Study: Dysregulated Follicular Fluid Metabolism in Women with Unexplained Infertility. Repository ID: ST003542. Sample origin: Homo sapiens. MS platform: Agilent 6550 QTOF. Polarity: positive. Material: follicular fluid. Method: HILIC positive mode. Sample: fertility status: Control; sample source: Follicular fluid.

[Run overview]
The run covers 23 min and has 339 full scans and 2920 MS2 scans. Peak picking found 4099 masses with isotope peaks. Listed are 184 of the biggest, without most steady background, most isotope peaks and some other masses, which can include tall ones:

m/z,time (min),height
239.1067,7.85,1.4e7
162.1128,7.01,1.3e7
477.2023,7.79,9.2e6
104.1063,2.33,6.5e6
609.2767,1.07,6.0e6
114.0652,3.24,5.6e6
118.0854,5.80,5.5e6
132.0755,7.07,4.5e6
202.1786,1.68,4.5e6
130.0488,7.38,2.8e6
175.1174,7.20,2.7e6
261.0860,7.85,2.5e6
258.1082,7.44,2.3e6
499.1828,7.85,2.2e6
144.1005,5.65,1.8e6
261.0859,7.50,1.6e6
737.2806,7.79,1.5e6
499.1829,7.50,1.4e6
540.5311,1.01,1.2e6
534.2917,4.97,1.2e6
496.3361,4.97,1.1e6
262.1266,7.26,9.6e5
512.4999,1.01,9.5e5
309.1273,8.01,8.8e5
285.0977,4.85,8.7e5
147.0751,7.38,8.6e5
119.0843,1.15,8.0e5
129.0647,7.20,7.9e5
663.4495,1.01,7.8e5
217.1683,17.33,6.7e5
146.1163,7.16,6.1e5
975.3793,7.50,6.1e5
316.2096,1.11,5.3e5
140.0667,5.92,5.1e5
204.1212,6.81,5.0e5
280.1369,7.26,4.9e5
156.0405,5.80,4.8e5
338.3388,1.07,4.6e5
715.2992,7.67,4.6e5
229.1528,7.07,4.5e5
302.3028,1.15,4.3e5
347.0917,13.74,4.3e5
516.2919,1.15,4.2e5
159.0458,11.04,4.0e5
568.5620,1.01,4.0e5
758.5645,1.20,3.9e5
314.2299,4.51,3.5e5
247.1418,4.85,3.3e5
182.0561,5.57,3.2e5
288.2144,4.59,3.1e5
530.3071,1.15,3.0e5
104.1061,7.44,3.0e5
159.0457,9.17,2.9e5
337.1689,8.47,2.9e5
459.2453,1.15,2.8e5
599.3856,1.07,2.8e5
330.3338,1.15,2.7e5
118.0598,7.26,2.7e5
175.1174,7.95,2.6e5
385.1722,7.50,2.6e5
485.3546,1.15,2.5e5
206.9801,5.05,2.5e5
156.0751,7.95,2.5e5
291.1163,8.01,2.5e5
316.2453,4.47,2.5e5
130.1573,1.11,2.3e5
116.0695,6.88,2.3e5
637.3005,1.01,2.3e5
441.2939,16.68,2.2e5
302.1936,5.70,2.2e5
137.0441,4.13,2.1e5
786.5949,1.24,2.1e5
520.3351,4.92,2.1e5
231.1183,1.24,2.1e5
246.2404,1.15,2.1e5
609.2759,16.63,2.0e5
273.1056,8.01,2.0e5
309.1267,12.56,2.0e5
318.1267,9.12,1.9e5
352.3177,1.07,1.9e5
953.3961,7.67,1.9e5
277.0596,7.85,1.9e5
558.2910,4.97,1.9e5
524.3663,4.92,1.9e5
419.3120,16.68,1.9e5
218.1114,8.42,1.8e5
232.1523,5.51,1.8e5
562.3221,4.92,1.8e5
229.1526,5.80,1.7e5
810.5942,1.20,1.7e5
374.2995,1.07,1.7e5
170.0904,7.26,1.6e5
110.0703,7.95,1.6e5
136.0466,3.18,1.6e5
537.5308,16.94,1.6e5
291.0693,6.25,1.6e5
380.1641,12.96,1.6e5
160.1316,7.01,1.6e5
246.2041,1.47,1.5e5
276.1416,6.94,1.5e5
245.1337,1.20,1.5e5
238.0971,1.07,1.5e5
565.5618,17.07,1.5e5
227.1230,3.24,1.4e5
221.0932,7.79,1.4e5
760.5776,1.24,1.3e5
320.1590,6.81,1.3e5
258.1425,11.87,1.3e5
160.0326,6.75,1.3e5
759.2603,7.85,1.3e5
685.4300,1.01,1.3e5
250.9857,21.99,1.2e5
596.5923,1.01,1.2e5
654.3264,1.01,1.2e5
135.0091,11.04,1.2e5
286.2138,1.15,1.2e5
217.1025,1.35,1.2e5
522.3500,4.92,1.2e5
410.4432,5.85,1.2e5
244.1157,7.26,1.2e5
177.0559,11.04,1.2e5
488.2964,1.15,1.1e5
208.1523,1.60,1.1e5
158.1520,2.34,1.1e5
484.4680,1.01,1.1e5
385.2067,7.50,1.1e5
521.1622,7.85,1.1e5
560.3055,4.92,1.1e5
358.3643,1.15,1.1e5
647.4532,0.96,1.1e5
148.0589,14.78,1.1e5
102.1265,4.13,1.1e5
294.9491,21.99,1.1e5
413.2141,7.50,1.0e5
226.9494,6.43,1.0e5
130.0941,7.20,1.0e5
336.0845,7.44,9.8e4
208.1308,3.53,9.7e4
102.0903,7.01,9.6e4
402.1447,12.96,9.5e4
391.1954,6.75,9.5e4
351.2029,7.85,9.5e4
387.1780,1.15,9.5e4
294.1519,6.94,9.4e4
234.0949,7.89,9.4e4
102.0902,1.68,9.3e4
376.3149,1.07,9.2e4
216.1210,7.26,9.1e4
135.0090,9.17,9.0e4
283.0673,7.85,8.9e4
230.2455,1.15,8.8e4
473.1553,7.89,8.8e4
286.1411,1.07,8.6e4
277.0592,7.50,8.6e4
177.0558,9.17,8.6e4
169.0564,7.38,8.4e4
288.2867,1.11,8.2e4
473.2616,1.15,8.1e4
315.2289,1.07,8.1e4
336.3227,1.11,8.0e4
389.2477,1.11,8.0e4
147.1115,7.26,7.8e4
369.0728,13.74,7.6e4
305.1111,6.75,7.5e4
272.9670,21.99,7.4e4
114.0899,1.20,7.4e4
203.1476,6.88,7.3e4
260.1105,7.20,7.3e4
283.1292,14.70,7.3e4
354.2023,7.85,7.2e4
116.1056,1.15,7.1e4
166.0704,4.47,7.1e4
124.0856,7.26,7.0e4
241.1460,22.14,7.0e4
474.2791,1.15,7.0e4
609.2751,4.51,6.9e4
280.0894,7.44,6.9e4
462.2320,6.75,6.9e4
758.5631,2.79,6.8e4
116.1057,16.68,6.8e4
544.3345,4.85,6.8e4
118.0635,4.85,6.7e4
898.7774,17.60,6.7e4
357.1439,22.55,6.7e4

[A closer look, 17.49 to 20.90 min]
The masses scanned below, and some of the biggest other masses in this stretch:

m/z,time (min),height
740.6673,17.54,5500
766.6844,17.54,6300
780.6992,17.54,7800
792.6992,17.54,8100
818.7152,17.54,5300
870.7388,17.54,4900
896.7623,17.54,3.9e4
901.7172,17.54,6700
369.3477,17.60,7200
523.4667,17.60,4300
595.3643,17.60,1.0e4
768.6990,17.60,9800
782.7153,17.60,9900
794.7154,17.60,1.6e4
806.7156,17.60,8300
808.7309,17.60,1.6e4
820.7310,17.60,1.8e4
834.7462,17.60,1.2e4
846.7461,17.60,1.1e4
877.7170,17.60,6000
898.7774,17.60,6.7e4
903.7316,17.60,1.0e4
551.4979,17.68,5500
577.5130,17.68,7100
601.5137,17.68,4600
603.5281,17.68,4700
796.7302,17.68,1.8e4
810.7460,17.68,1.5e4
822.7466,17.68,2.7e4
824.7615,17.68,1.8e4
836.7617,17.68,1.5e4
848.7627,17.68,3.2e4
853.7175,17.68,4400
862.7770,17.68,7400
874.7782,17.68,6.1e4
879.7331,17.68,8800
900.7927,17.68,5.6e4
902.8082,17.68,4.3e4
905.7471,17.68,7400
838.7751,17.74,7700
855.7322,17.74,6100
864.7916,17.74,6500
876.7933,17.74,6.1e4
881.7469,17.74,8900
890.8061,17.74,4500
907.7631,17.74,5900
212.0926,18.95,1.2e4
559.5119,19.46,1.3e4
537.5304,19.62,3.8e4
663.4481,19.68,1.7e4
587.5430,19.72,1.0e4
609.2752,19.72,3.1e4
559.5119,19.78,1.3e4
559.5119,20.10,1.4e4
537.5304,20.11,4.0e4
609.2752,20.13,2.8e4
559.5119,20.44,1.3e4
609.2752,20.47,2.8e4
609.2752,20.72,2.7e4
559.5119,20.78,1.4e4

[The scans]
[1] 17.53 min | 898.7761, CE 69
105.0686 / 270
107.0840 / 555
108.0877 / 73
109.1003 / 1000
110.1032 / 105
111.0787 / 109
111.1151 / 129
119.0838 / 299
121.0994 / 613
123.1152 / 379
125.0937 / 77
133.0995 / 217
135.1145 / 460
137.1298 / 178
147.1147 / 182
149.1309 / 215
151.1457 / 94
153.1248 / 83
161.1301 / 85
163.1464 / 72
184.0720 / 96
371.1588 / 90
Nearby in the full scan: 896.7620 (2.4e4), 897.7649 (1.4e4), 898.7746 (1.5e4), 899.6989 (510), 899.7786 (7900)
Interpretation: Likely formula C57H100O6 ([M+NH4]+, ion C57H104NO6+). Confidence 0.97. Likely class: Glycerolipids.
Peak assignments: 163.1464 C12H19+; 149.1309 C11H17+; 147.1147 C11H15+; 133.0995 C10H13+; 123.1152 C9H15+; 121.0994 C9H13+; 119.0838 C9H11+; 111.1151 C8H15+; 111.0787 C7H11O+; 109.1003 C8H13+; 107.0840 C8H11+; 105.0686 C8H9+

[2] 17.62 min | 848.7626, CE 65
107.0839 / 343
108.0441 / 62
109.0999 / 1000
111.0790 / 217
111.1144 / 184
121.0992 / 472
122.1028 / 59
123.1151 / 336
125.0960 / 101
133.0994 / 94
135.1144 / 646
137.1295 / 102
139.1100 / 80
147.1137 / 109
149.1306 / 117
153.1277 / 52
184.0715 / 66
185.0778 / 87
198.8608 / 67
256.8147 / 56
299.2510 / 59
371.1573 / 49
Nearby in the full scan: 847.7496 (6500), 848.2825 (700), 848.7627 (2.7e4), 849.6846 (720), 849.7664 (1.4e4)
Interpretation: Tentative composition C53H102NO6+.
Peak assignments: 149.1306 C11H17+; 139.1100 C9H15O+; 133.0994 C10H13+; 125.0960 C8H13O+; 123.1151 C9H15+; 121.0992 C9H13+; 111.0790 C7H11O+; 109.0999 C8H13+; 107.0839 C8H11+

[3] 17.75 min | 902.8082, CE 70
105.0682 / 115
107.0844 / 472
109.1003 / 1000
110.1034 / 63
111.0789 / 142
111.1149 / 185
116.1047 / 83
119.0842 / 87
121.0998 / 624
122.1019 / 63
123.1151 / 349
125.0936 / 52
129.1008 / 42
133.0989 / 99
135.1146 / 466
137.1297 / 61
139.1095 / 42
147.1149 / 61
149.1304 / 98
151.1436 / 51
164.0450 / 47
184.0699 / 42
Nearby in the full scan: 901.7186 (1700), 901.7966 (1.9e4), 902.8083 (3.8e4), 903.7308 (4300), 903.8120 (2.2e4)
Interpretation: The ion is C57H108NO6+. Confidence 1.00. Likely class: Glycerolipids.
Peak assignments: 149.1304 C11H17+; 147.1149 C11H15+; 123.1151 C9H15+; 121.0998 C9H13+; 119.0842 C9H11+; 111.0789 C7H11O+; 109.1003 C8H13+; 107.0844 C8H11+; 105.0682 C8H9+

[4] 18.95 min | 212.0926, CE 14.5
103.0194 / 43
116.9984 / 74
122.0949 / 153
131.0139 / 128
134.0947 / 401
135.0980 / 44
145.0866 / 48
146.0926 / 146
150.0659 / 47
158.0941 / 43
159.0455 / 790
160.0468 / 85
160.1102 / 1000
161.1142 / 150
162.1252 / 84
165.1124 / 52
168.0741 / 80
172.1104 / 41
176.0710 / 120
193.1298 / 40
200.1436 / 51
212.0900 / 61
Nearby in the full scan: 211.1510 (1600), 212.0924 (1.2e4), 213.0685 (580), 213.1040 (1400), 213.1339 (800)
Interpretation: Precursor loses 2 H2O to 176.0710. Small ions: 134.0947 C9H12N+, 122.0949 C8H12N+.

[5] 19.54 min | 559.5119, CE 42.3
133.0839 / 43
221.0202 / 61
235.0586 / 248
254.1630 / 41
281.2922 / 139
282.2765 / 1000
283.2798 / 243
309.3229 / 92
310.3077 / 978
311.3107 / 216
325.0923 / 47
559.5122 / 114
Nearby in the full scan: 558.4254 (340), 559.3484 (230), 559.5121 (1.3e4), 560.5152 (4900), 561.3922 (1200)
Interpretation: Likely formula C34H68N2O2 ([M+Na]+, ion C34H68N2NaO2+). This ion alone may not settle the call. Confidence 0.93.
Peak assignments: 559.5122 precursor; 310.3077 C20H40NO+; 309.3229 C20H41N2+; 282.2765 C18H36NO+; 281.2922 C18H37N2+

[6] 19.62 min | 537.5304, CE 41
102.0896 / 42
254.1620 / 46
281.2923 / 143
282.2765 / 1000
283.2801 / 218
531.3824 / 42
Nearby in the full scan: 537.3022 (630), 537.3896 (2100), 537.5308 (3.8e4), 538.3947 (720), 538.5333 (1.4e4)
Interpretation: Likely formula C34H68N2O2 ([M+H]+, ion C34H69N2O2+). Confidence 0.95.
Peak assignments: 282.2765 C18H36NO+; 281.2923 C18H37N2+; 102.0896 C5H12NO+
Structure candidates for C34H68N2O2 [M+H]+, most likely first: N-[2-(hexadecanoylamino)ethyl]hexadecanamide, CCCCCCCCCCCCCCCC(=O)NCCNC(=O)CCCCCCCCCCCCCCC (0.50); none of these (0.50)

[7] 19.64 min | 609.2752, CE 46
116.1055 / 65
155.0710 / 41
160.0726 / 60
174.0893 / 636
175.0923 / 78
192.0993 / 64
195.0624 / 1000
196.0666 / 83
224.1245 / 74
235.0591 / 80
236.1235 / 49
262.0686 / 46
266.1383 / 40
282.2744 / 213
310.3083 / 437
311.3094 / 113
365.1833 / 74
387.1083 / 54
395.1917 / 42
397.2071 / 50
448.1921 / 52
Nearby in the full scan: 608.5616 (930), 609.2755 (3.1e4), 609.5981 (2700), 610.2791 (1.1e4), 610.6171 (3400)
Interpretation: Level 3: C33H40N2O9 | [M+H]+ | Reserpine or isomer | COC(=O)C1C2CC3c4[nH]c5cc(OC)ccc5c4CCN3CC2CC(OC(=O)c2cc(OC)c(OC)c(OC)c2)C1OC.
Peak assignments: 448.1921 C23H30NO8+; 397.2071 C23H29N2O4+; 395.1917 C23H27N2O4+; 365.1833 C22H25N2O3+; 195.0624 C10H11O4+; 192.0993 C11H14NO2+; 174.0893 C11H12NO+

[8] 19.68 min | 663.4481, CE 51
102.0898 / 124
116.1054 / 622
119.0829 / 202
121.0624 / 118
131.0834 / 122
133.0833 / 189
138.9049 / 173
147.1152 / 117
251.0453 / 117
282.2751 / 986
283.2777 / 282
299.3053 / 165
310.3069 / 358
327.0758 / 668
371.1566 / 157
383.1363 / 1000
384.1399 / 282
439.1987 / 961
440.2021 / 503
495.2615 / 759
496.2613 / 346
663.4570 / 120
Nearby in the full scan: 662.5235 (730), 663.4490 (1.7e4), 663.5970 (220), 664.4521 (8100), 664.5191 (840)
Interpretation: Level 4: C37H55FN8O2 | [M+H]+.
Peak assignments: 495.2615 C25H32FN8O2+; 440.2021 C21H25FN8O2+•; 439.1987 C21H24FN8O2+; 383.1363 C17H16FN8O2+; 310.3069 C20H40NO+; 147.1152 C11H15+; 116.1054 C6H14NO+; 102.0898 C5H12NO+

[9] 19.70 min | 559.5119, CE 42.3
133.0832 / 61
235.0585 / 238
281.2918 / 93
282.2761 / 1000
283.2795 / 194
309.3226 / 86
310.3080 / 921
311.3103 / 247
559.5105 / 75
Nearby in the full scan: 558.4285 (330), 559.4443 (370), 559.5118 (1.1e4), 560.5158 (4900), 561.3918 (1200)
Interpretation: Likely formula C34H68N2O2 ([M+Na]+, ion C34H68N2NaO2+). This ion alone may not settle the call. Confidence 0.92.
Peak assignments: 559.5105 precursor; 310.3080 C20H40NO+; 309.3226 C20H41N2+; 282.2761 C18H36NO+; 281.2918 C18H37N2+

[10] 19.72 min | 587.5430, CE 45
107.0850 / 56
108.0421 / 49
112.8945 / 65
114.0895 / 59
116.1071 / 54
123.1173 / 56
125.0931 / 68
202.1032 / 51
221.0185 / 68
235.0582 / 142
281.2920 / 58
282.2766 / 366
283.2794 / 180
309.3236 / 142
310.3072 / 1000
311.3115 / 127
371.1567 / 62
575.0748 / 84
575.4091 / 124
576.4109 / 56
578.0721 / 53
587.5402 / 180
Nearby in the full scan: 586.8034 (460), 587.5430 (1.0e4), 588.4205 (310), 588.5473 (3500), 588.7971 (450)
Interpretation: Tentatively N-[2-(hexadecanoylamino)ethyl]octadecanamide, CCCCCCCCCCCCCCCCCC(=O)NCCNC(=O)CCCCCCCCCCCCCCC or a related isomer (C36H72N2O2, [M+Na]+). This ion alone may not settle the call. Confidence 0.69.
Peak assignments: 587.5402 precursor; 310.3072 C20H40NO+; 309.3236 C20H41N2+; 282.2766 C18H36NO+; 281.2920 C18H37N2+; 125.0931 C6H14NaO+; 114.0895 C6H12NO+; 107.0850 C8H11+

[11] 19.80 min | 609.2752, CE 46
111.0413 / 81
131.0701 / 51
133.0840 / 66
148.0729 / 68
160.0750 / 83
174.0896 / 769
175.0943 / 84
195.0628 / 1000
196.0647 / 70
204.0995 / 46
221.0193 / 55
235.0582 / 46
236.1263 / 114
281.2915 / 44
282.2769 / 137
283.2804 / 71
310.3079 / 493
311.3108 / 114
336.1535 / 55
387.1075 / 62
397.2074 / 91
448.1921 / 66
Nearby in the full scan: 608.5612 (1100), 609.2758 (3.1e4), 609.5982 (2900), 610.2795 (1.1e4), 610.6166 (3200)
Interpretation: [M+H]+ of C33H40N2O9: Reserpine, COC(=O)C1C2CC3c4[nH]c5cc(OC)ccc5c4CCN3CC2CC(OC(=O)c2cc(OC)c(OC)c(OC)c2)C1OC, or an isomer much like it. Confidence 0.97.
Peak assignments: 448.1921 C23H30NO8+; 397.2074 C23H29N2O4+; 236.1263 C13H18NO3+; 235.0582 C12H11O5+; 204.0995 C12H14NO2+; 195.0628 C10H11O4+; 174.0896 C11H12NO+; 160.0750 C10H10NO+; 131.0701 C6H11O3+
Structure candidates for C33H40N2O9 [M+H]+, most likely first: Reserpine, COC(=O)C1C2CC3c4[nH]c5cc(OC)ccc5c4CCN3CC2CC(OC(=O)c2cc(OC)c(OC)c(OC)c2)C1OC (0.49); Methoserpidine, COC(=O)C1C2CC3c4[nH]c5ccc(OC)cc5c4CCN3CC2CC(OC(=O)c2cc(OC)c(OC)c(OC)c2)C1OC (0.12); none of these (0.39)

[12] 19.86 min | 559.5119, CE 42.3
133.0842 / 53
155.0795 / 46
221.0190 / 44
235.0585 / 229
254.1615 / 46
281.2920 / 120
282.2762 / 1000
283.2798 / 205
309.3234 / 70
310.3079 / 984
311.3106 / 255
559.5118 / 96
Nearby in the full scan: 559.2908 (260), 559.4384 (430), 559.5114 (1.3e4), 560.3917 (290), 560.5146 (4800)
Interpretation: Likely formula C34H68N2O2 ([M+Na]+, ion C34H68N2NaO2+). This ion alone may not settle the call. Confidence 0.92.
Peak assignments: 559.5118 precursor; 310.3079 C20H40NO+; 309.3234 C20H41N2+; 282.2762 C18H36NO+; 281.2920 C18H37N2+

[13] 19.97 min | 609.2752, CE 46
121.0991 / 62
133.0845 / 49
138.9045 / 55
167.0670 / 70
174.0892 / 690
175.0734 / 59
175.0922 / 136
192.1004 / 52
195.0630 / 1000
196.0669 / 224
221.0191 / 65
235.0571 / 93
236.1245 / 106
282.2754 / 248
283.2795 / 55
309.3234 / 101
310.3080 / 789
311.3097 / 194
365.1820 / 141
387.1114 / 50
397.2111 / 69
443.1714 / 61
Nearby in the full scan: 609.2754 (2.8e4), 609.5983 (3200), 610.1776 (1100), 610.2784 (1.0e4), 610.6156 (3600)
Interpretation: [M+H]+ of C33H40N2O9: Reserpine, COC(=O)C1C2CC3c4[nH]c5cc(OC)ccc5c4CCN3CC2CC(OC(=O)c2cc(OC)c(OC)c(OC)c2)C1OC, or an isomer much like it. Confidence 0.97.
Peak assignments: 365.1820 C22H25N2O3+; 235.0571 C12H11O5+; 195.0630 C10H11O4+; 192.1004 C11H14NO2+; 175.0734 C11H11O2+; 174.0892 C11H12NO+
Structure candidates for C33H40N2O9 [M+H]+, most likely first: Reserpine, COC(=O)C1C2CC3c4[nH]c5cc(OC)ccc5c4CCN3CC2CC(OC(=O)c2cc(OC)c(OC)c(OC)c2)C1OC (0.49); Methoserpidine, COC(=O)C1C2CC3c4[nH]c5ccc(OC)cc5c4CCN3CC2CC(OC(=O)c2cc(OC)c(OC)c(OC)c2)C1OC (0.12); none of these (0.39)

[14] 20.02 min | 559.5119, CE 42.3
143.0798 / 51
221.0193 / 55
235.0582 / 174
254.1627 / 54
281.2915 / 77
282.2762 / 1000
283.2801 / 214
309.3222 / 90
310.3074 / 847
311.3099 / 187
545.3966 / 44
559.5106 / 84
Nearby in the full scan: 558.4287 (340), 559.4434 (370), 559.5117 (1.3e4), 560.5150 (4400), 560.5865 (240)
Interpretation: Likely formula C34H68N2O2 ([M+Na]+, ion C34H68N2NaO2+). This ion alone may not settle the call. Confidence 0.92.
Peak assignments: 559.5106 precursor; 310.3074 C20H40NO+; 309.3222 C20H41N2+; 282.2762 C18H36NO+; 281.2915 C18H37N2+; 143.0798 C6H11N2O2+

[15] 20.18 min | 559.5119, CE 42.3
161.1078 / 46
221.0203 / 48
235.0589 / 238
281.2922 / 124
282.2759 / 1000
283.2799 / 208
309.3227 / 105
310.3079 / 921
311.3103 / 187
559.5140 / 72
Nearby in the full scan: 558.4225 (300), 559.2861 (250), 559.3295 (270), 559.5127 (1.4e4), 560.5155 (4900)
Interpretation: Likely formula C34H68N2O2 ([M+Na]+, ion C34H68N2NaO2+). This ion alone may not settle the call. Confidence 0.93.
Peak assignments: 559.5140 precursor; 310.3079 C20H40NO+; 309.3227 C20H41N2+; 282.2759 C18H36NO+; 281.2922 C18H37N2+

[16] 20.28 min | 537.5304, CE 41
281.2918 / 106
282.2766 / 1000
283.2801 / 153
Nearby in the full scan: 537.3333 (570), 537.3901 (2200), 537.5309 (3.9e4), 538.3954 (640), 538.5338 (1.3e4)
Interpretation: Likely formula C34H68N2O2 ([M+H]+, ion C34H69N2O2+). Confidence 0.96.
Peak assignments: 282.2766 C18H36NO+; 281.2918 C18H37N2+
Structure candidates for C34H68N2O2 [M+H]+, most likely first: N-[2-(hexadecanoylamino)ethyl]hexadecanamide, CCCCCCCCCCCCCCCC(=O)NCCNC(=O)CCCCCCCCCCCCCCC (0.50); none of these (0.50)

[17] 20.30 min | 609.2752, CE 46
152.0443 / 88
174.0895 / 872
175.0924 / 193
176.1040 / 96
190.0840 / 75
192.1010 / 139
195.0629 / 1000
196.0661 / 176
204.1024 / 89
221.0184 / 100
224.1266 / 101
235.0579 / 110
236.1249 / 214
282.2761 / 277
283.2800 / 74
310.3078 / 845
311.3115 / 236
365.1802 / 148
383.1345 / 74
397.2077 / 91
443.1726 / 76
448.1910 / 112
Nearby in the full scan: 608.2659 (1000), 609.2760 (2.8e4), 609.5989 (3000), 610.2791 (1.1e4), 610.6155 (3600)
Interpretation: [M+H]+ of C33H40N2O9: Reserpine, COC(=O)C1C2CC3c4[nH]c5cc(OC)ccc5c4CCN3CC2CC(OC(=O)c2cc(OC)c(OC)c(OC)c2)C1OC, or an isomer much like it. Confidence 0.97.
Peak assignments: 448.1910 C23H30NO8+; 397.2077 C23H29N2O4+; 365.1802 C19H27NO6+•; 236.1249 C13H18NO3+; 235.0579 C12H11O5+; 224.1266 C12H18NO3+; 221.0184 C9H5N2O5+; 195.0629 C10H11O4+; 192.1010 C11H14NO2+; 190.0840 C11H12NO2+; 174.0895 C11H12NO+
Structure candidates for C33H40N2O9 [M+H]+, most likely first: Reserpine, COC(=O)C1C2CC3c4[nH]c5cc(OC)ccc5c4CCN3CC2CC(OC(=O)c2cc(OC)c(OC)c(OC)c2)C1OC (0.49); Methoserpidine, COC(=O)C1C2CC3c4[nH]c5ccc(OC)cc5c4CCN3CC2CC(OC(=O)c2cc(OC)c(OC)c(OC)c2)C1OC (0.12); none of these (0.39)

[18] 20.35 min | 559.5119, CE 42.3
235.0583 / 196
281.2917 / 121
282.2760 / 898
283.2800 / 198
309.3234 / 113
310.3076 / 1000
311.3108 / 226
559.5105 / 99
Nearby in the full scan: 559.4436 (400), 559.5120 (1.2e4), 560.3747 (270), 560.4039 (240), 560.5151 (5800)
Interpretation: Likely formula C34H68N2O2 ([M+Na]+, ion C34H68N2NaO2+). This ion alone may not settle the call. Confidence 0.92.
Peak assignments: 559.5105 precursor; 310.3076 C20H40NO+; 309.3234 C20H41N2+; 282.2760 C18H36NO+; 281.2917 C18H37N2+

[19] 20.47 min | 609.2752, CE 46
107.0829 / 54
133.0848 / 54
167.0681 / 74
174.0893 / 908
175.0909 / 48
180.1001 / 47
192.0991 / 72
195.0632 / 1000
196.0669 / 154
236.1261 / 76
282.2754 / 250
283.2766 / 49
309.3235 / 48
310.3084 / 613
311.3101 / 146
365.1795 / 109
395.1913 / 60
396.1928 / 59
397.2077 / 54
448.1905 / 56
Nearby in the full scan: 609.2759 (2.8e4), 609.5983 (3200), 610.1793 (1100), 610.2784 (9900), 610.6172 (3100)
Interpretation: [M+H]+ of C33H40N2O9: Reserpine, COC(=O)C1C2CC3c4[nH]c5cc(OC)ccc5c4CCN3CC2CC(OC(=O)c2cc(OC)c(OC)c(OC)c2)C1OC, or an isomer much like it. Confidence 0.98.
Peak assignments: 448.1905 C23H30NO8+; 397.2077 C23H29N2O4+; 396.1928 C27H26NO2+; 236.1261 C13H18NO3+; 195.0632 C10H11O4+; 180.1001 C10H14NO2+; 174.0893 C11H12NO+; 167.0681 C9H11O3+
Structure candidates for C33H40N2O9 [M+H]+, most likely first: Reserpine, COC(=O)C1C2CC3c4[nH]c5cc(OC)ccc5c4CCN3CC2CC(OC(=O)c2cc(OC)c(OC)c(OC)c2)C1OC (0.49); Methoserpidine, COC(=O)C1C2CC3c4[nH]c5ccc(OC)cc5c4CCN3CC2CC(OC(=O)c2cc(OC)c(OC)c(OC)c2)C1OC (0.12); none of these (0.39)

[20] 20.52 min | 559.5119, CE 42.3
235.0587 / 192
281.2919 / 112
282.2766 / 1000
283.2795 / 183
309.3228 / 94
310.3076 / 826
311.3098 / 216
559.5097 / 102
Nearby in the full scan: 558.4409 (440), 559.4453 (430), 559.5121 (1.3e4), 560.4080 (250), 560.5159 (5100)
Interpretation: Likely formula C34H68N2O2 ([M+Na]+, ion C34H68N2NaO2+). This ion alone may not settle the call. Confidence 0.92.
Peak assignments: 559.5097 precursor; 310.3076 C20H40NO+; 309.3228 C20H41N2+; 282.2766 C18H36NO+; 281.2919 C18H37N2+

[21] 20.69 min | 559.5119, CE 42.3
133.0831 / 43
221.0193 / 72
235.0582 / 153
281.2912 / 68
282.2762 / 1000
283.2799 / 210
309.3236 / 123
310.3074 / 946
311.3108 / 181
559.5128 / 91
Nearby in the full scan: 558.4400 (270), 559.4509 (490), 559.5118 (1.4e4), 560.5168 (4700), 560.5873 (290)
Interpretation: Likely formula C34H68N2O2 ([M+Na]+, ion C34H68N2NaO2+). This ion alone may not settle the call. Confidence 0.92.
Peak assignments: 559.5128 precursor; 310.3074 C20H40NO+; 309.3236 C20H41N2+; 282.2762 C18H36NO+; 281.2912 C18H37N2+

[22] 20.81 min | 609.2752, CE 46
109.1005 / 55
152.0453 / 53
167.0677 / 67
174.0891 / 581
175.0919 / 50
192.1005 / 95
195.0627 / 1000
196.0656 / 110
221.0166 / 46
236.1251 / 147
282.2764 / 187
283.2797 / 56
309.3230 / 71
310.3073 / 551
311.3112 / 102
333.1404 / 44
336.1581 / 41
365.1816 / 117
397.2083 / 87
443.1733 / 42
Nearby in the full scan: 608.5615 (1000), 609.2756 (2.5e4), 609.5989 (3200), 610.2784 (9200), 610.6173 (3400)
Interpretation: Tentative: Reserpine (C33H40N2O9, [M+H]+), COC(=O)C1C2CC3c4[nH]c5cc(OC)ccc5c4CCN3CC2CC(OC(=O)c2cc(OC)c(OC)c(OC)c2)C1OC, or a close isomer.
Peak assignments: 397.2083 C23H29N2O4+; 365.1816 C22H25N2O3+; 336.1581 C21H22NO3+; 236.1251 C13H18NO3+; 195.0627 C10H11O4+; 192.1005 C11H14NO2+; 174.0891 C11H12NO+

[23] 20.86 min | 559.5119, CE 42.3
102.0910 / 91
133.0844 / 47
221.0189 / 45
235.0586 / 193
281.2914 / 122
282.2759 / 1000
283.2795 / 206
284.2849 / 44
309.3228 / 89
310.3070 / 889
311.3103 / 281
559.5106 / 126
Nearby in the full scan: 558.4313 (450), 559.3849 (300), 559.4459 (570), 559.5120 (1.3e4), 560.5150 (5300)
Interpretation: Likely formula C34H68N2O2 ([M+Na]+, ion C34H68N2NaO2+). This ion alone may not settle the call. Confidence 0.93.
Peak assignments: 559.5106 precursor; 310.3070 C20H40NO+; 309.3228 C20H41N2+; 282.2759 C18H36NO+; 281.2914 C18H37N2+; 102.0910 C5H12NO+

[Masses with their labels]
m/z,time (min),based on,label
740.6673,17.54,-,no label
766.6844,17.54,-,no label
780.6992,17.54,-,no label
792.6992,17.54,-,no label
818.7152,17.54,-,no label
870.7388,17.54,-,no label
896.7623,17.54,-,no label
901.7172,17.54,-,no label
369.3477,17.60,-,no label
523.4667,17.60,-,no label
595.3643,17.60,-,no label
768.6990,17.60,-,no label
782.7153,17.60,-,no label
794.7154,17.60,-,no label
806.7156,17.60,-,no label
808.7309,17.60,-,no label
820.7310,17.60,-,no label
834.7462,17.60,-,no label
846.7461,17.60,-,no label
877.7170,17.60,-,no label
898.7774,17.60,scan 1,probably C57H100O6 [M+NH4]+
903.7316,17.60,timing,probably [M+Na]+ of the molecule that gives 898.7774 (C57H100O6)
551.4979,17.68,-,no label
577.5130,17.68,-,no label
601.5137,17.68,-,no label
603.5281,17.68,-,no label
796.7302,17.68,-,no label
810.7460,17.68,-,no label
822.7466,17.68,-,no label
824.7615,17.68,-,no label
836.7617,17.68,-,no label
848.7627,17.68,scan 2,tentatively C53H102NO6+
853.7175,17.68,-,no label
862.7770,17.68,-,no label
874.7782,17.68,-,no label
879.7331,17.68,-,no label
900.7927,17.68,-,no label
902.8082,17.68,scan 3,C57H108NO6+
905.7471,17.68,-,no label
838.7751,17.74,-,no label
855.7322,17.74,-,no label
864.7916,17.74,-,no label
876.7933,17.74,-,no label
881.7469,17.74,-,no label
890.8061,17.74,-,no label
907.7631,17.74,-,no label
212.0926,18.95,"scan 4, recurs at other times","no label (perhaps background, or a peak's tail)"
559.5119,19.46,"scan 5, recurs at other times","probably C34H68N2O2 [M+Na]+ (perhaps background, or a peak's tail)"
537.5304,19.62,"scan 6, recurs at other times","probably C34H68N2O2 [M+H]+ (perhaps background, or a peak's tail)"
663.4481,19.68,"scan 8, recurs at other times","probably C37H55FN8O2 [M+H]+ (perhaps background, or a peak's tail)"
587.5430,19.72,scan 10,"tentatively N-[2-(hexadecanoylamino)ethyl]octadecanamide or an isomer, C36H72N2O2 [M+Na]+, usually a lab contaminant"
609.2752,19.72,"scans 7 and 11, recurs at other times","Reserpine or an isomer, C33H40N2O9 [M+H]+, often an added standard (perhaps background, or a peak's tail)"
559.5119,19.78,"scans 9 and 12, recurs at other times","probably C34H68N2O2 [M+Na]+ (perhaps background, or a peak's tail)"
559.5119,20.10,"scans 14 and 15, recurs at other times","probably C34H68N2O2 [M+Na]+ (perhaps background, or a peak's tail)"
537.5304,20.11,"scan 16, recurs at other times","probably C34H68N2O2 [M+H]+ (perhaps background, or a peak's tail)"
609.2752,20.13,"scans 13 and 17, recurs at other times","Reserpine or an isomer, C33H40N2O9 [M+H]+, often an added standard (perhaps background, or a peak's tail)"
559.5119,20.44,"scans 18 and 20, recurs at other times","probably C34H68N2O2 [M+Na]+ (perhaps background, or a peak's tail)"
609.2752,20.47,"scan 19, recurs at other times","Reserpine or an isomer, C33H40N2O9 [M+H]+, often an added standard (perhaps background, or a peak's tail)"
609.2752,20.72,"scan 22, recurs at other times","tentatively Reserpine or an isomer, C33H40N2O9 [M+H]+, often an added standard (perhaps background, or a peak's tail)"
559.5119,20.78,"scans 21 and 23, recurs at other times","probably C34H68N2O2 [M+Na]+ (perhaps background, or a peak's tail)"

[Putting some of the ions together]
- At 17.60 min, 2 masses probably come from one molecule, C57H100O6: 898.7774 [M+NH4]+ and 903.7316 [M+Na]+.